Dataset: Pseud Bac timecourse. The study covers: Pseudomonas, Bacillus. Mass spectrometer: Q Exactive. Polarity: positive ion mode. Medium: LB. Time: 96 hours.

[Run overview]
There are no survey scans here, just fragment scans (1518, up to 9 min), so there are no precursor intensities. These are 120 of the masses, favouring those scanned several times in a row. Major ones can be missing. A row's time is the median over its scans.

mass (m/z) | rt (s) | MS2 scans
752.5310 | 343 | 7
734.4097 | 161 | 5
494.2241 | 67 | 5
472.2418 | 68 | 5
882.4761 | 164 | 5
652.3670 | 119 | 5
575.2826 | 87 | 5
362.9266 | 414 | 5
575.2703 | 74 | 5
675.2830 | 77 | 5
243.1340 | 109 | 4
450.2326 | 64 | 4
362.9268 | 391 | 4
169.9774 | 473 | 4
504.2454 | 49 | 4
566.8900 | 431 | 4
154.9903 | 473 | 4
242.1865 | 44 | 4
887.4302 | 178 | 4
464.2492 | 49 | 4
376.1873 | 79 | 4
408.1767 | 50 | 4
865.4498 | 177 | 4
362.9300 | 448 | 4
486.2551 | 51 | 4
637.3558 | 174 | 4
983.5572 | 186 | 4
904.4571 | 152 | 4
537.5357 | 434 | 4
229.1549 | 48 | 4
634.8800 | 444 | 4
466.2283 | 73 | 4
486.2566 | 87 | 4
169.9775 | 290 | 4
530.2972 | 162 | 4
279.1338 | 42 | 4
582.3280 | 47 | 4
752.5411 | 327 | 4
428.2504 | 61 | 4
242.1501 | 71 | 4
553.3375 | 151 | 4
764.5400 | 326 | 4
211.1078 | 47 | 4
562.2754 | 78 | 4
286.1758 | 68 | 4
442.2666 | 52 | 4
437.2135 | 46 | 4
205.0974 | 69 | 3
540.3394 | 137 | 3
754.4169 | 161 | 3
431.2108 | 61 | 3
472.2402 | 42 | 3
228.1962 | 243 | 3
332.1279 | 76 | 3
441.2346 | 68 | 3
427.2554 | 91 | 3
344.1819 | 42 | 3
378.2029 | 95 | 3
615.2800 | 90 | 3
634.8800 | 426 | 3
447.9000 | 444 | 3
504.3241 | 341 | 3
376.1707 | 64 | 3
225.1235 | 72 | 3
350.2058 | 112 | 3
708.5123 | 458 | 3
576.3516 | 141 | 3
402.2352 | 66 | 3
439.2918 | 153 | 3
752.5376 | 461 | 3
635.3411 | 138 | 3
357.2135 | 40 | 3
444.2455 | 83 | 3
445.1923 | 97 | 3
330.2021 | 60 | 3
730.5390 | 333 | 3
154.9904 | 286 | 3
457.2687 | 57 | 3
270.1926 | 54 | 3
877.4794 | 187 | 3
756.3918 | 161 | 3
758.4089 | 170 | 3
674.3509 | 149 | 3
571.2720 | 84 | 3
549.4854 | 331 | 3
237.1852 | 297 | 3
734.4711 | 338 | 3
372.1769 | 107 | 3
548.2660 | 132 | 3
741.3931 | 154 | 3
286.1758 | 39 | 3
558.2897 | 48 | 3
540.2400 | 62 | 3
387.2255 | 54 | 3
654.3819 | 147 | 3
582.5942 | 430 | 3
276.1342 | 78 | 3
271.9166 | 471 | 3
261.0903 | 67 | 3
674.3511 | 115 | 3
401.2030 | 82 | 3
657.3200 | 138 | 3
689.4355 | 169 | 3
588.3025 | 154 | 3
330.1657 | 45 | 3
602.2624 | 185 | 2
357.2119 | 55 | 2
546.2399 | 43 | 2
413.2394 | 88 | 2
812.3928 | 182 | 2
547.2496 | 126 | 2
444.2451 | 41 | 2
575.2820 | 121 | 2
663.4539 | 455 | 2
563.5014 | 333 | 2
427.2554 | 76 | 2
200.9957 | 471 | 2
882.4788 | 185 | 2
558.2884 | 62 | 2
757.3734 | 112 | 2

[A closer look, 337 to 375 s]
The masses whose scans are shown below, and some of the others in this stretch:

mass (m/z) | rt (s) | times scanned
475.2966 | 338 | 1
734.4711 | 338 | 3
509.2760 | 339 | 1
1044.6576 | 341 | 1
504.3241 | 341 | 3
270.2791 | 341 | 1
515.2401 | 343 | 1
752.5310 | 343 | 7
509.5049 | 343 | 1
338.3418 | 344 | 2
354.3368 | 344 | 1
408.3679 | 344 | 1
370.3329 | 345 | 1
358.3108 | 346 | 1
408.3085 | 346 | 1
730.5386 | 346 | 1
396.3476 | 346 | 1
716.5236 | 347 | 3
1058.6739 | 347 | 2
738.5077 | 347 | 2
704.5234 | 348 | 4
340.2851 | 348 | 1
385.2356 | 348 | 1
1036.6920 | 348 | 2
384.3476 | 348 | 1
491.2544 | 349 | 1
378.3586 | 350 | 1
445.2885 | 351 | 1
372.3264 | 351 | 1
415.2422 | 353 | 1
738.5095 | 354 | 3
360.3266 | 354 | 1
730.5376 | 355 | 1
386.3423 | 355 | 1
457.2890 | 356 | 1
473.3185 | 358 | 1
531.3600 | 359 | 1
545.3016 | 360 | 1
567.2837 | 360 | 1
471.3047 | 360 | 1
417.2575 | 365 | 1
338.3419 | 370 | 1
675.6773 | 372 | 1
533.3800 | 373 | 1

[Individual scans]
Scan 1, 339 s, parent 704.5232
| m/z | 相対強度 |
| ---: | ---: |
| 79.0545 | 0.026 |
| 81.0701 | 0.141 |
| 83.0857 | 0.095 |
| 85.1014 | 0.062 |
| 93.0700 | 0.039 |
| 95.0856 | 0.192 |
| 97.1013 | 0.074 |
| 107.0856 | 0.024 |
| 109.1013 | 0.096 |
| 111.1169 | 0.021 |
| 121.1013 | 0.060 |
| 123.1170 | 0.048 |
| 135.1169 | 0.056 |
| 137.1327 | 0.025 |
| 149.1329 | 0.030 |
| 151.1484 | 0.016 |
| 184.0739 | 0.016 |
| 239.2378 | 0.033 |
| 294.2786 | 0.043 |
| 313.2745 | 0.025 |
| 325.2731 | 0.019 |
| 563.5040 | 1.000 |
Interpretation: Fragments are those of a phosphatidylethanolamine. Mass fits PE 33:1, C38H74NO8P, as [M+H]+.
Assigned peaks:
- m/z 563.5040 C36H67O4+ (loss of C2H8NO4P)
- m/z 294.2786 C19H36NO+
- m/z 135.1169 C10H15+
- m/z 123.1170 C9H15+
- m/z 121.1013 C9H13+
- m/z 109.1013 C8H13+
- m/z 97.1013 C7H13+
- m/z 95.0856 C7H11+
- m/z 85.1014 C6H13+
- m/z 83.0857 C6H11+
- m/z 81.0701 C6H9+

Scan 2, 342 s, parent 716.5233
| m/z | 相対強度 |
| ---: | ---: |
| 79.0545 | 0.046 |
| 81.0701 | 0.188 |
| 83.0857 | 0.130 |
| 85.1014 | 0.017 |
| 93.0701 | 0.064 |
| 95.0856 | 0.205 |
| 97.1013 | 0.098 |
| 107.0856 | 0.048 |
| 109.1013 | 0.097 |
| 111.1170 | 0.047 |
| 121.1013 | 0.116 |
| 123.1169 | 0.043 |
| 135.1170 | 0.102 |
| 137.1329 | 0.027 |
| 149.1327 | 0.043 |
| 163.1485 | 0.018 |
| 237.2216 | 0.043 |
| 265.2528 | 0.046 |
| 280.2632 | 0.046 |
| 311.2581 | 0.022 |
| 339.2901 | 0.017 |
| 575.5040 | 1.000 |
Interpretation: Fragments are those of a phosphatidylethanolamine. Mass fits PE 34:2, C39H74NO8P, as [M+H]+. Only the total of carbons and double bonds is known.
Assigned peaks:
- m/z 575.5040 C37H67O4+ (loss of C2H8NO4P)
- m/z 280.2632 C18H34NO+
- m/z 265.2528 C18H33O+
- m/z 237.2216 C16H29O+
- m/z 149.1327 C11H17+
- m/z 135.1170 C10H15+
- m/z 123.1169 C9H15+
- m/z 121.1013 C9H13+
- m/z 111.1170 C8H15+
- m/z 109.1013 C8H13+
- m/z 107.0856 C8H11+
- m/z 97.1013 C7H13+
- m/z 95.0856 C7H11+
- m/z 93.0701 C7H9+
- m/z 83.0857 C6H11+
- m/z 81.0701 C6H9+
- m/z 79.0545 C6H7+

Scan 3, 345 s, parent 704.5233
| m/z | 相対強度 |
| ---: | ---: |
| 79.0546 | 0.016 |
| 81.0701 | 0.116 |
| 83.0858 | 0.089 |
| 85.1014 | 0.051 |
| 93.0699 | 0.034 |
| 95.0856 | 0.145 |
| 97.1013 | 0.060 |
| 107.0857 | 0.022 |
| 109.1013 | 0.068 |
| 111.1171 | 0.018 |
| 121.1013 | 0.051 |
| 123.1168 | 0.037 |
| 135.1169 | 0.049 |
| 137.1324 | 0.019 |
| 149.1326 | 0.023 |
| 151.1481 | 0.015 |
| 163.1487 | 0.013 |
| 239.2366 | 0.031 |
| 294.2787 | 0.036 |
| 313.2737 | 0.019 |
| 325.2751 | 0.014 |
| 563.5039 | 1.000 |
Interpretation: PE 33:1, C38H74NO8P, [M+H]+; phosphatidylethanolamine by its class-specific fragments.
Assigned peaks:
- m/z 563.5039 C36H67O4+ (loss of C2H8NO4P)
- m/z 135.1169 C10H15+
- m/z 121.1013 C9H13+
- m/z 109.1013 C8H13+
- m/z 97.1013 C7H13+
- m/z 95.0856 C7H11+
- m/z 85.1014 C6H13+
- m/z 83.0858 C6H11+
- m/z 81.0701 C6H9+

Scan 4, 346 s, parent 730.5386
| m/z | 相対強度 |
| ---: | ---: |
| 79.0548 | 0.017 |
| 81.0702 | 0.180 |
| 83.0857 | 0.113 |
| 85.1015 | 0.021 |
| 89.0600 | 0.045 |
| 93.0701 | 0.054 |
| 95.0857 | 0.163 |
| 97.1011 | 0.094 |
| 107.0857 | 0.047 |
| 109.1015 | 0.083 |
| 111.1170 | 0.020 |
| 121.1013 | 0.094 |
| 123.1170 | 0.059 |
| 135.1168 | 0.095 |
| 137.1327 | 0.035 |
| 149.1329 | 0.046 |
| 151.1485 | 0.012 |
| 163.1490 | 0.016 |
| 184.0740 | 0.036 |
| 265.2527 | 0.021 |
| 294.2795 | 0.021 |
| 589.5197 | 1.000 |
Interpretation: Level 3: PE 35:2 | C40H76NO8P | [M+H]+. Sum composition; the individual chains are not resolved.
Assigned peaks:
- m/z 589.5197 C38H69O4+ (loss of C2H8NO4P)
- m/z 149.1329 C11H17+
- m/z 135.1168 C10H15+
- m/z 123.1170 C9H15+
- m/z 121.1013 C9H13+
- m/z 109.1015 C8H13+
- m/z 107.0857 C8H11+
- m/z 97.1011 C7H13+
- m/z 95.0857 C7H11+
- m/z 93.0701 C7H9+
- m/z 83.0857 C6H11+
- m/z 81.0702 C6H9+

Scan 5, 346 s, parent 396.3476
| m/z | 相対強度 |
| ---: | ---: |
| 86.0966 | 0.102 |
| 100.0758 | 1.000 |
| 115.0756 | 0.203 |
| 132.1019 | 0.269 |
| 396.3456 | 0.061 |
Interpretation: A weak lead: FA 18:1 amide of leucine, C24H45NO3, [M+H]+.
Assigned peaks:
- m/z 396.3456 C24H46NO3+ precursor
- m/z 132.1019 C6H14NO2+
- m/z 115.0756 C6H11O2+
- m/z 100.0758 C5H10NO+
- m/z 86.0966 C5H12N+

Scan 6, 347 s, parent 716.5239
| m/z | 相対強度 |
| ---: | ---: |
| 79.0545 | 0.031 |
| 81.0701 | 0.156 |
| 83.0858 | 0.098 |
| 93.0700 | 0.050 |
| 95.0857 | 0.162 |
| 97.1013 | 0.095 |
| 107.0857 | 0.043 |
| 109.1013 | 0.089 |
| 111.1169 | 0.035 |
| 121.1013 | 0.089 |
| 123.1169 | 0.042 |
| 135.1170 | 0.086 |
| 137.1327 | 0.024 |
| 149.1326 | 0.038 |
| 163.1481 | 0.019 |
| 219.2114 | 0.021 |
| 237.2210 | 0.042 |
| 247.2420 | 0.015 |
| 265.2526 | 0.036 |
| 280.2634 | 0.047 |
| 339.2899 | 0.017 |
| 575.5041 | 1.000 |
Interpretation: [M+H]+ of PE 34:2, C39H74NO8P (rule-based lipid annotation).
Assigned peaks:
- m/z 575.5041 C37H67O4+ (loss of C2H8NO4P)
- m/z 280.2634 C18H34NO+
- m/z 237.2210 C16H29O+
- m/z 135.1170 C10H15+
- m/z 123.1169 C9H15+
- m/z 121.1013 C9H13+
- m/z 109.1013 C8H13+
- m/z 107.0857 C8H11+
- m/z 97.1013 C7H13+
- m/z 95.0857 C7H11+
- m/z 93.0700 C7H9+
- m/z 83.0858 C6H11+
- m/z 81.0701 C6H9+

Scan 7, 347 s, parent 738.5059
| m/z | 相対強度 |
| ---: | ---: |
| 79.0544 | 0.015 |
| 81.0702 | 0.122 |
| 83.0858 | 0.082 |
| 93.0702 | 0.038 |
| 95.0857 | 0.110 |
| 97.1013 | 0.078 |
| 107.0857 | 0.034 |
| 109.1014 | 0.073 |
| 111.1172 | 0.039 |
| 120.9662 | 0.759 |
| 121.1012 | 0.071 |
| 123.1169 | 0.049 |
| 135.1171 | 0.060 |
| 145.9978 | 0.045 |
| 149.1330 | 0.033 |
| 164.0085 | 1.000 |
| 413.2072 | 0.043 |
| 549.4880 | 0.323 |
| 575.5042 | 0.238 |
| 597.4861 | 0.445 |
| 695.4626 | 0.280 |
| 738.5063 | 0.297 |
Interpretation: Likely formula C39H74NO8P ([M+Na]+, ion C39H74NNaO8P+).
Assigned peaks:
- m/z 738.5063 C39H74NNaO8P+ precursor
- m/z 695.4626 C37H69NaO8P+ (loss of C2H5N)
- m/z 575.5042 C37H67O4+ (loss of C2H7NNaO4P)
- m/z 413.2072 C19H35NaO6P+
- m/z 164.0085 C2H8NNaO4P+
- m/z 145.9978 C2H6NNaO3P+
- m/z 135.1171 C10H15+
- m/z 123.1169 C9H15+
- m/z 121.1012 C9H13+
- m/z 109.1014 C8H13+
- m/z 97.1013 C7H13+
- m/z 95.0857 C7H11+
- m/z 83.0858 C6H11+
- m/z 81.0702 C6H9+

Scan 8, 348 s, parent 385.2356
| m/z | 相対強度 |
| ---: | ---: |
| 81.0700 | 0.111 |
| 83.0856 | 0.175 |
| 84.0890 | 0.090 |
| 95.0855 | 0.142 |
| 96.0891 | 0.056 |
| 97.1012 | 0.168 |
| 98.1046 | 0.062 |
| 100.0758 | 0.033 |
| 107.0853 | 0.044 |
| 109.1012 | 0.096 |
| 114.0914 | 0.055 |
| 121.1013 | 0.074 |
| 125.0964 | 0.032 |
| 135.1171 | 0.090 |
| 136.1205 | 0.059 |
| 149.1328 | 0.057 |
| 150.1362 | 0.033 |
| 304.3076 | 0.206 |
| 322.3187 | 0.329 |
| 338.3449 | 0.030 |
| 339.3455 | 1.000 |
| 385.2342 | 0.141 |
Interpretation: Small ions: 149.1328 C11H17+, 135.1171 C10H15+, 121.1013 C9H13+, 114.0914 C6H12NO+, 109.1012 C8H13+, 97.1012 C7H13+, 95.0855 C7H11+, 83.0856 C6H11+, 81.0700 C6H9+.

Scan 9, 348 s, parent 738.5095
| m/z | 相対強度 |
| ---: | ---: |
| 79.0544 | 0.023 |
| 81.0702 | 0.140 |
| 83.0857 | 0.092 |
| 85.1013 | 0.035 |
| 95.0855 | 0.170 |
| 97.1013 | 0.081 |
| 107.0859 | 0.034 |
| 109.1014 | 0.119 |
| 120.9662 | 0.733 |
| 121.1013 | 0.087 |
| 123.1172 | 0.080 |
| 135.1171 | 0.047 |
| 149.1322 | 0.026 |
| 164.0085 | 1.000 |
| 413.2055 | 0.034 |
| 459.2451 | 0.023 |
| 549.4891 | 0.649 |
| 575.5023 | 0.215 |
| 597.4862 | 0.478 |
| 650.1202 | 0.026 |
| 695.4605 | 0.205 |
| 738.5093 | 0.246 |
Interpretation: phosphatidylethanolamine; PE 36:5; C41H72NO8P; [M+H]+.
Assigned peaks:
- m/z 738.5093 C41H73NO8P+ precursor
- m/z 575.5023 C37H67O4+ (loss of C4H6NO4P)
- m/z 549.4891 C35H65O4+ (loss of C6H8NO4P)
- m/z 135.1171 C10H15+
- m/z 123.1172 C9H15+
- m/z 121.1013 C9H13+
- m/z 109.1014 C8H13+
- m/z 97.1013 C7H13+
- m/z 95.0855 C7H11+
- m/z 83.0857 C6H11+
- m/z 81.0702 C6H9+

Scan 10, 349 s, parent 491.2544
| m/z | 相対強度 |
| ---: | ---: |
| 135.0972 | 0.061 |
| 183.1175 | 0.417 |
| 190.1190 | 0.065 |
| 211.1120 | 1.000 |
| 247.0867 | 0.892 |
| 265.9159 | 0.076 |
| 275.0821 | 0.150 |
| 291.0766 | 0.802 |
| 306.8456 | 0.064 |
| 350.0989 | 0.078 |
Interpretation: Tentative composition C29H35N2O5+.
Assigned peaks:
- m/z 291.0766 C17H11N2O3+
- m/z 275.0821 C17H11N2O2+
- m/z 247.0867 C16H11N2O+
- m/z 211.1120 C15H15O+
- m/z 183.1175 C14H15+

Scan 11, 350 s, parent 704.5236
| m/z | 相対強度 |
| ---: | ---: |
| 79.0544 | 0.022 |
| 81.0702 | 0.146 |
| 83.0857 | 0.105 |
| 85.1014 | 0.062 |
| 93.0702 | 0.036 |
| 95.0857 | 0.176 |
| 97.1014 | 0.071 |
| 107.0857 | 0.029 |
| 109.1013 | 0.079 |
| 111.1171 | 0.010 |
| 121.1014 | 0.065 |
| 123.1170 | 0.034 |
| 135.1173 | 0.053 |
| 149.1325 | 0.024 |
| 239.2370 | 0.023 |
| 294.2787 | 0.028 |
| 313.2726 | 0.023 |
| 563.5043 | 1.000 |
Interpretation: Lipid: PE 33:1 (C38H74NO8P, [M+H]+). Sum composition; the individual chains are not resolved.
Assigned peaks:
- m/z 563.5043 C36H67O4+ (loss of C2H8NO4P)
- m/z 135.1173 C10H15+
- m/z 121.1014 C9H13+
- m/z 109.1013 C8H13+
- m/z 97.1014 C7H13+
- m/z 95.0857 C7H11+
- m/z 85.1014 C6H13+
- m/z 83.0857 C6H11+
- m/z 81.0702 C6H9+

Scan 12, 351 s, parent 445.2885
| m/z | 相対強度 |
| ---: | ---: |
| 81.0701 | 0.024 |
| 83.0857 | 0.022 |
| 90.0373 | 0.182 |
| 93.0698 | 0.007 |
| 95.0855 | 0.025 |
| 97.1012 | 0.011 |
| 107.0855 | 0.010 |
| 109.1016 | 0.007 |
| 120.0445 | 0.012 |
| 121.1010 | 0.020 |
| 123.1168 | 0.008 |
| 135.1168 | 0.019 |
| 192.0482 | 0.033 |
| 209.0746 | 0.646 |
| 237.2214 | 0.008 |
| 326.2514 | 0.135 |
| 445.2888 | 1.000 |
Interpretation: Tentative formulas, best first: C26H41N2O2S+ 0.29.

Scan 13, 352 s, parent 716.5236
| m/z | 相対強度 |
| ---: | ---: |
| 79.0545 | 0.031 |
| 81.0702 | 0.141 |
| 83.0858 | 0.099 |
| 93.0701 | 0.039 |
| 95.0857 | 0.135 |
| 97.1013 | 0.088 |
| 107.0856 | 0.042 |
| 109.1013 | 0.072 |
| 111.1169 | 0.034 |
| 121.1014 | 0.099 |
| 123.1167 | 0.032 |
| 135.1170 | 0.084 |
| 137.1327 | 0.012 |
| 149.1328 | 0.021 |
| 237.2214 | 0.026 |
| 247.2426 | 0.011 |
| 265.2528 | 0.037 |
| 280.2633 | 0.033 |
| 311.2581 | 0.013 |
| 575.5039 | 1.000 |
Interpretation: PE 34:2, C39H74NO8P, [M+H]+; phosphatidylethanolamine by its class-specific fragments.
Assigned peaks:
- m/z 575.5039 C37H67O4+ (loss of C2H8NO4P)
- m/z 135.1170 C10H15+
- m/z 121.1014 C9H13+
- m/z 109.1013 C8H13+
- m/z 107.0856 C8H11+
- m/z 97.1013 C7H13+
- m/z 95.0857 C7H11+
- m/z 83.0858 C6H11+
- m/z 81.0702 C6H9+

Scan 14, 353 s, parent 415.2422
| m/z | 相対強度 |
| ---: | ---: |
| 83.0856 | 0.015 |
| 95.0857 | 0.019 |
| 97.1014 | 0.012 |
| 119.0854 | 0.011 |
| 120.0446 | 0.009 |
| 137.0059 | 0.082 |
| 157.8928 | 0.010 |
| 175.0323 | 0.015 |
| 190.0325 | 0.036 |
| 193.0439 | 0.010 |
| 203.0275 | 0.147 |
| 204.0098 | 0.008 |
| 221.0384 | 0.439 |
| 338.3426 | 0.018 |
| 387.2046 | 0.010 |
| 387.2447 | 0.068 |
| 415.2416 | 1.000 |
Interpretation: Tentative formulas, best first: C24H35N2O2S+ 0.22.

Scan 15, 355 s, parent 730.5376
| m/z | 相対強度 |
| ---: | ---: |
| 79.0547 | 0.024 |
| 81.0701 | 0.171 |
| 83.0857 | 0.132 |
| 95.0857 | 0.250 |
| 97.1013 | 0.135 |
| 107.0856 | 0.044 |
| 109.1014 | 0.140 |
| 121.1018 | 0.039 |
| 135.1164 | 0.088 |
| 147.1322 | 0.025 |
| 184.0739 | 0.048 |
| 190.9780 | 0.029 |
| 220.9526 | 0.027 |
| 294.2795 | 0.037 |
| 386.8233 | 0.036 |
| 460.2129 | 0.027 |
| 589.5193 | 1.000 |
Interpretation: Level 3: PE 35:2 | C40H76NO8P | [M+H]+. Sum composition; the individual chains are not resolved.
Assigned peaks:
- m/z 589.5193 C38H69O4+ (loss of C2H8NO4P)
- m/z 135.1164 C10H15+
- m/z 109.1014 C8H13+
- m/z 107.0856 C8H11+
- m/z 97.1013 C7H13+
- m/z 95.0857 C7H11+
- m/z 83.0857 C6H11+
- m/z 81.0701 C6H9+

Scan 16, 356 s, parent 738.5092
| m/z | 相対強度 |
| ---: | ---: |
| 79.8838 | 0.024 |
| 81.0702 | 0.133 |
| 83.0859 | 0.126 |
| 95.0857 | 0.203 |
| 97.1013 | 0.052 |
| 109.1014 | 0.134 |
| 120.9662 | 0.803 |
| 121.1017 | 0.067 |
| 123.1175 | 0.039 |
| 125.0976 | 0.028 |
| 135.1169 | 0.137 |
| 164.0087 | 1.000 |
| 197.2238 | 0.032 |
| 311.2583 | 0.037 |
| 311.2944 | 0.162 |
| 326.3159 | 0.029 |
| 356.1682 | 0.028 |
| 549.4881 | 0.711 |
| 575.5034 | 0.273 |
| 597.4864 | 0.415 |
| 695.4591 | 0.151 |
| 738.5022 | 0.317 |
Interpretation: [M+H]+ of PE 36:5, C41H72NO8P (rule-based lipid annotation). Only the total of carbons and double bonds is known.
Assigned peaks:
- m/z 738.5022 C41H73NO8P+ precursor
- m/z 575.5034 C37H67O4+ (loss of C4H6NO4P)
- m/z 549.4881 C35H65O4+ (loss of C6H8NO4P)
- m/z 311.2944 C20H39O2+
- m/z 135.1169 C10H15+
- m/z 121.1017 C9H13+
- m/z 109.1014 C8H13+
- m/z 97.1013 C7H13+
- m/z 95.0857 C7H11+
- m/z 83.0859 C6H11+
- m/z 81.0702 C6H9+

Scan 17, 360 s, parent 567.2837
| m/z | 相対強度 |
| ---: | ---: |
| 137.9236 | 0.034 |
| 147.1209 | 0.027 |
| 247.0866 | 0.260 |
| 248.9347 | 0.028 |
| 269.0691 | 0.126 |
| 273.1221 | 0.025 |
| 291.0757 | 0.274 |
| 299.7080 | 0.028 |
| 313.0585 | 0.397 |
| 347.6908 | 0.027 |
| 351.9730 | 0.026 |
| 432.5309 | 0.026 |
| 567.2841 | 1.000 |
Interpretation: Tentative composition C33H40N2NaO5+. This ion alone may not settle the call.
Assigned peaks:
- m/z 567.2841 C33H40N2NaO5+ precursor
- m/z 313.0585 C17H10N2NaO3+
- m/z 291.0757 C17H11N2O3+
- m/z 273.1221 C13H18N2NaO3+
- m/z 269.0691 C16H10N2NaO+
- m/z 247.0866 C16H11N2O+

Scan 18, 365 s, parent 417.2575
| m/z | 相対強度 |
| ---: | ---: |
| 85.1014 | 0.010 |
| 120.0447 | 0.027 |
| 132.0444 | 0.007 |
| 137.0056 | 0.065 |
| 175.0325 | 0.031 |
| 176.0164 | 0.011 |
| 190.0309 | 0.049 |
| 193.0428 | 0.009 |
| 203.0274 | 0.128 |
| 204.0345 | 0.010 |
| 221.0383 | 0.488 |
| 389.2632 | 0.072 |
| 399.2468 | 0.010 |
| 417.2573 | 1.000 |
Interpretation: Likely formula C24H36N2O2S ([M+H]+, ion C24H37N2O2S+).
Assigned peaks:
- m/z 417.2573 C24H37N2O2S+ precursor
- m/z 389.2632 C23H37N2OS+ (loss of CO)
- m/z 203.0274 C10H7N2OS+
- m/z 175.0325 C9H7N2S+
- m/z 137.0056 C7H5OS+
- m/z 120.0447 C7H6NO+

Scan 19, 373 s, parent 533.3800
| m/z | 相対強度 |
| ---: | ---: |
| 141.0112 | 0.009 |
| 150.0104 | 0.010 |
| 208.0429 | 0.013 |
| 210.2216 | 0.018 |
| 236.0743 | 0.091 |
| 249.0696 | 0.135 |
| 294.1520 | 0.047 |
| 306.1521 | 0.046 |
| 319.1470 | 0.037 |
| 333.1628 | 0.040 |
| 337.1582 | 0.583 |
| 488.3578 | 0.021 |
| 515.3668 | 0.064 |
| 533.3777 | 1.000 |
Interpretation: Tentative formulas, best first: C39H49O+ 0.24.

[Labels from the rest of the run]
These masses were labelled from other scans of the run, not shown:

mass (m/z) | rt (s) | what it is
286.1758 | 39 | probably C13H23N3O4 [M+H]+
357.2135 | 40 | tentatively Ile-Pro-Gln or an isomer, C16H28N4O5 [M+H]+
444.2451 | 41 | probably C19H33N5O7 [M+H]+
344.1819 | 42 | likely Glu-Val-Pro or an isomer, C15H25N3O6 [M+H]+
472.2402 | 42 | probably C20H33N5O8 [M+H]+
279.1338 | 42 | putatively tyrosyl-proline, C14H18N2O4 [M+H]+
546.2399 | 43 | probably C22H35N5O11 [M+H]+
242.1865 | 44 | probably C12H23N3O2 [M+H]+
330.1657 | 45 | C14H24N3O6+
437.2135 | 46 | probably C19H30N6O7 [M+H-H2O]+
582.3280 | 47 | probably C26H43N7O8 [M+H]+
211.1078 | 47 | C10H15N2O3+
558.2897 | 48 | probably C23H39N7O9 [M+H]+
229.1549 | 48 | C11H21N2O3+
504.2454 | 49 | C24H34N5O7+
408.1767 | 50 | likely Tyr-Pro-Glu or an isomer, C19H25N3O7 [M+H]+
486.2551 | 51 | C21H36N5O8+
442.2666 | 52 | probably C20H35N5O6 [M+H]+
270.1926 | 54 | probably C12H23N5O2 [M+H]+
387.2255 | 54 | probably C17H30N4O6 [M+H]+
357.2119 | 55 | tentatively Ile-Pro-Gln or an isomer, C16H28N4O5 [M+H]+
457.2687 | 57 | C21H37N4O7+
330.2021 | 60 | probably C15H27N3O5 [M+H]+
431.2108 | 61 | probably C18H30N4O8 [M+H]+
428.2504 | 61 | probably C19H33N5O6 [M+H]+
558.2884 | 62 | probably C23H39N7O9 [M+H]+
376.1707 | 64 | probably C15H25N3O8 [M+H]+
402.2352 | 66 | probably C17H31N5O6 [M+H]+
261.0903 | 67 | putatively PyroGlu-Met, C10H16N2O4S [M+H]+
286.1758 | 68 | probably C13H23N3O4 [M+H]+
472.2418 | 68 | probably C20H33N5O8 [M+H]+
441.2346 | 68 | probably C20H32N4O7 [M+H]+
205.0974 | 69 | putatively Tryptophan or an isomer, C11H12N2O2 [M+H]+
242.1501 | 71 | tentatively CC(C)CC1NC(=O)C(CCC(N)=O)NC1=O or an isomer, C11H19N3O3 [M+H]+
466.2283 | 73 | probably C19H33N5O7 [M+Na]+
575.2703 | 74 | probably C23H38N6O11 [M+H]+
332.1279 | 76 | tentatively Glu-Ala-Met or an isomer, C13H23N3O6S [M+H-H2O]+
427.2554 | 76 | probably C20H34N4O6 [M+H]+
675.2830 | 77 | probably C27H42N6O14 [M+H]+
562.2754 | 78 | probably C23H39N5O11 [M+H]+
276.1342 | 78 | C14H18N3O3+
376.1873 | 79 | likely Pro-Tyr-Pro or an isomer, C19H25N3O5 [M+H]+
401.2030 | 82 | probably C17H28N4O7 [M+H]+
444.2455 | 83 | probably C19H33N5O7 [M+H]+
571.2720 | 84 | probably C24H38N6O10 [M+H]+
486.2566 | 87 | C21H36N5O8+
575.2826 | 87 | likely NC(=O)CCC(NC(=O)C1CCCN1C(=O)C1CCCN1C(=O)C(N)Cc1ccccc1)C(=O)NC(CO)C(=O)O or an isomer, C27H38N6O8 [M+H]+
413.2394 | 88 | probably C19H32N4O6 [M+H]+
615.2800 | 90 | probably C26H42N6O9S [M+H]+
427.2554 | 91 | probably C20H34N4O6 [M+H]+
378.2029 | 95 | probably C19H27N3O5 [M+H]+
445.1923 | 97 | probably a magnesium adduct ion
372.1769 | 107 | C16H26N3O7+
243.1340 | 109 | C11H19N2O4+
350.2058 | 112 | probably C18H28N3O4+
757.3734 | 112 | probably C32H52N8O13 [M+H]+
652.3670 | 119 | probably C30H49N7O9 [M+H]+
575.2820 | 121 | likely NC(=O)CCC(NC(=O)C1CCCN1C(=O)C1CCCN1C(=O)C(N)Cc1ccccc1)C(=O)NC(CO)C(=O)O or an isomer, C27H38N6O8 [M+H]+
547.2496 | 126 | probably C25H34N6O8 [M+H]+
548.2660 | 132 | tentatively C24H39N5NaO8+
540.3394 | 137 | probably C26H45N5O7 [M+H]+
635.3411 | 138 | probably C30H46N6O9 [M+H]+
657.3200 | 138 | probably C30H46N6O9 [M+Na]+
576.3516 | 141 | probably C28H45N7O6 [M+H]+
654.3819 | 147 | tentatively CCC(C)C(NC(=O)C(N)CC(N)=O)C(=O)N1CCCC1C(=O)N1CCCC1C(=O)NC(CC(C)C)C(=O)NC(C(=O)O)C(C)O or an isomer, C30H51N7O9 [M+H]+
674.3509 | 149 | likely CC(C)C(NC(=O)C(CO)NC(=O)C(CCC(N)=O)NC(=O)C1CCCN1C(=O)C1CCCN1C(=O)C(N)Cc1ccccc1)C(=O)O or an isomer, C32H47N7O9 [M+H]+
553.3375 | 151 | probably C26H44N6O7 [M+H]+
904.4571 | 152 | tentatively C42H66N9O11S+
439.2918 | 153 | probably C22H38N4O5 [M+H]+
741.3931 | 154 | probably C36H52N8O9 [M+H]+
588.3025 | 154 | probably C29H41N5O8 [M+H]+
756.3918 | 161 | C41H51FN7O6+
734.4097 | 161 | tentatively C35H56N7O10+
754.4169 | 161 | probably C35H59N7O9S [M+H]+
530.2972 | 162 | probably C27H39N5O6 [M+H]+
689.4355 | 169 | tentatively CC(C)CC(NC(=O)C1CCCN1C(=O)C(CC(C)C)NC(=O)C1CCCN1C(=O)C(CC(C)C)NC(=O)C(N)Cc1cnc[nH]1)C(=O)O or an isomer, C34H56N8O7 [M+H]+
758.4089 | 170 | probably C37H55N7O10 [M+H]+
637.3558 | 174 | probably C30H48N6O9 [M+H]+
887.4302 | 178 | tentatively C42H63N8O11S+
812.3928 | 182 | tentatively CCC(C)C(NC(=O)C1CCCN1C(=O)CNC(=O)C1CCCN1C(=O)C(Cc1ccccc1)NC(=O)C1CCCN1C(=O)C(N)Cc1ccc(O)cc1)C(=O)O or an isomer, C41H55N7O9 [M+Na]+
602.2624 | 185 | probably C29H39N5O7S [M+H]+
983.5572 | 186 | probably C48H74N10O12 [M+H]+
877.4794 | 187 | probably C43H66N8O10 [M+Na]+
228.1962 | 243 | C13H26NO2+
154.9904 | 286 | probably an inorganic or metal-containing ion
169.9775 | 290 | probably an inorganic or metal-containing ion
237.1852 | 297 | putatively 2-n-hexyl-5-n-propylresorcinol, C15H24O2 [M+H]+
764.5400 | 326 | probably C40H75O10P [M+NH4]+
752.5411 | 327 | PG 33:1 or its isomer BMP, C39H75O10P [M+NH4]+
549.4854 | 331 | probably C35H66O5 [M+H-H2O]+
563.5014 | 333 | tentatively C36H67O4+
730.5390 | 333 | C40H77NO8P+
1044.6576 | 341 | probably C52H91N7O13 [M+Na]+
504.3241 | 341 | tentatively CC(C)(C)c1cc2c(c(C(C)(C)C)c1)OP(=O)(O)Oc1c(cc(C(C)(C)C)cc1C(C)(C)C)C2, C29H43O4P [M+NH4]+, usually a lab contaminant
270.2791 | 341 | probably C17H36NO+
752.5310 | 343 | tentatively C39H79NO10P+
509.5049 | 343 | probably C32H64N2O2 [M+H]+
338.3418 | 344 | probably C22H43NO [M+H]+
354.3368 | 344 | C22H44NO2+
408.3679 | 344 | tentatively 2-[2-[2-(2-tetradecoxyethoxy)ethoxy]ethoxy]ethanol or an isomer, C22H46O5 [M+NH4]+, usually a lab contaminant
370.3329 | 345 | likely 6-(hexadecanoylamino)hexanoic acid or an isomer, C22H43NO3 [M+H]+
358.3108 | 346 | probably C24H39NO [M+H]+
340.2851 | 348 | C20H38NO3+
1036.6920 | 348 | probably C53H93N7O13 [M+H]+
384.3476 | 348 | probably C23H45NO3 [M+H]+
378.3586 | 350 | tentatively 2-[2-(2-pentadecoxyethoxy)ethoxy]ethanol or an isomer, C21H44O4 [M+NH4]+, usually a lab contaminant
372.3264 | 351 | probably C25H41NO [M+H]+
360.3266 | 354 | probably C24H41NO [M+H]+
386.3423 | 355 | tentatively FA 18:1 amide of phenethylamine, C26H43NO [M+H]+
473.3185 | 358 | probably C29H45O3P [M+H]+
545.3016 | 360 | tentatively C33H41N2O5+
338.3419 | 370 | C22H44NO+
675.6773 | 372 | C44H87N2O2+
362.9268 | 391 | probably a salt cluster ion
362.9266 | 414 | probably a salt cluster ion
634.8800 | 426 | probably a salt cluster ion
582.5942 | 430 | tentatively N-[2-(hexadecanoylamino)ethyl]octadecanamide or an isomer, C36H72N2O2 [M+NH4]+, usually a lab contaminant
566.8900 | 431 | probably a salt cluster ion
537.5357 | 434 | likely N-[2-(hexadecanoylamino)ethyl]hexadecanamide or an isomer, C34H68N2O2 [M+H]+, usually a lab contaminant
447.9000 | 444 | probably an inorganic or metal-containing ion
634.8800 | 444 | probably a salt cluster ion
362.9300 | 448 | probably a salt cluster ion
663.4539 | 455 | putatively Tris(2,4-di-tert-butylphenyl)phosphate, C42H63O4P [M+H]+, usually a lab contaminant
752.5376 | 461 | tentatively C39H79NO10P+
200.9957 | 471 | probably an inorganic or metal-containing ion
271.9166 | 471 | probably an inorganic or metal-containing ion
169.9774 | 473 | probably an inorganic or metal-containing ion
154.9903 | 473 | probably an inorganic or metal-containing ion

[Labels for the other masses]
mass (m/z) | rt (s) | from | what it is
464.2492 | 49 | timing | probably [M+Na]+ of the molecule that gives 442.2666 (C20H35N5O6)
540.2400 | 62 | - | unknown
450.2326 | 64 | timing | probably [M+Na]+ of the molecule that gives 428.2504 (C19H33N5O6)
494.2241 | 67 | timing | probably [M+Na]+ of the molecule that gives 472.2418 (C20H33N5O8)
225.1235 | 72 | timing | probably [M+H-NH3]+ of the molecule that gives 242.1501 (tentatively CC(C)CC1NC(=O)C(CCC(N)=O)NC1=O or an isomer)
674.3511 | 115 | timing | probably [M+Na]+ of the molecule that gives 652.3670 (C30H49N7O9)
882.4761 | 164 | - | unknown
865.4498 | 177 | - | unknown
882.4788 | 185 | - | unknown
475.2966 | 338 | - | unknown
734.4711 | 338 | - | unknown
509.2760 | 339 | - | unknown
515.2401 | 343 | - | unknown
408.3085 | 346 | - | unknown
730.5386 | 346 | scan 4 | PE 35:2, C40H76NO8P [M+H]+
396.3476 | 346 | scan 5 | tentatively FA 18:1 amide of leucine, C24H45NO3 [M+H]+
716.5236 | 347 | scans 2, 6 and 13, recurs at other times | PE 34:2, C39H74NO8P [M+H]+ (perhaps background, or a peak's tail)
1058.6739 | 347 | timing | probably [M+Na]+ of the molecule that gives 1036.6920 (C53H93N7O13)
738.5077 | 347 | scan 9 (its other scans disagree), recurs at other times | PE 36:5, C41H72NO8P [M+H]+ (perhaps background, or a peak's tail)
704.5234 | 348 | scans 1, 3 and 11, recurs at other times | PE 33:1, C38H74NO8P [M+H]+ (perhaps background, or a peak's tail)
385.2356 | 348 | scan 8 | unknown
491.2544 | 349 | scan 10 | tentatively C29H35N2O5+
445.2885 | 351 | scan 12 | unknown
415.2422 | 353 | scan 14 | unknown
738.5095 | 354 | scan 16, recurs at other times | PE 36:5, C41H72NO8P [M+H]+ (perhaps background, or a peak's tail)
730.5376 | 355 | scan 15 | PE 35:2, C40H76NO8P [M+H]+
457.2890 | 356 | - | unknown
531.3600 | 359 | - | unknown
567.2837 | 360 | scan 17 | tentatively C33H40N2NaO5+
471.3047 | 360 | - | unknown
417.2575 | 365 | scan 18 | probably C24H36N2O2S [M+H]+
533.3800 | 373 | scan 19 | unknown
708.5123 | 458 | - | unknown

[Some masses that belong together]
- At 52 s, 2 masses probably come from one molecule, C20H35N5O6: 442.2666 [M+H]+ and 464.2492 [M+Na]+.
- At 61 s, 2 masses probably come from one molecule, C19H33N5O6: 428.2504 [M+H]+ and 450.2326 [M+Na]+.
- At 68 s, 2 masses probably come from one molecule, C20H33N5O8: 472.2418 [M+H]+ and 494.2241 [M+Na]+.
- At 71 s, 2 masses probably come from one molecule, tentatively CC(C)CC1NC(=O)C(CCC(N)=O)NC1=O or an isomer (C11H19N3O3): 242.1501 [M+H]+ and 225.1235 [M+H-NH3]+.
- At 119 s, 2 masses probably come from one molecule, C30H49N7O9: 652.3670 [M+H]+ and 674.3511 [M+Na]+.
- At 348 s, 2 masses probably come from one molecule, C53H93N7O13: 1036.6920 [M+H]+ and 1058.6739 [M+Na]+.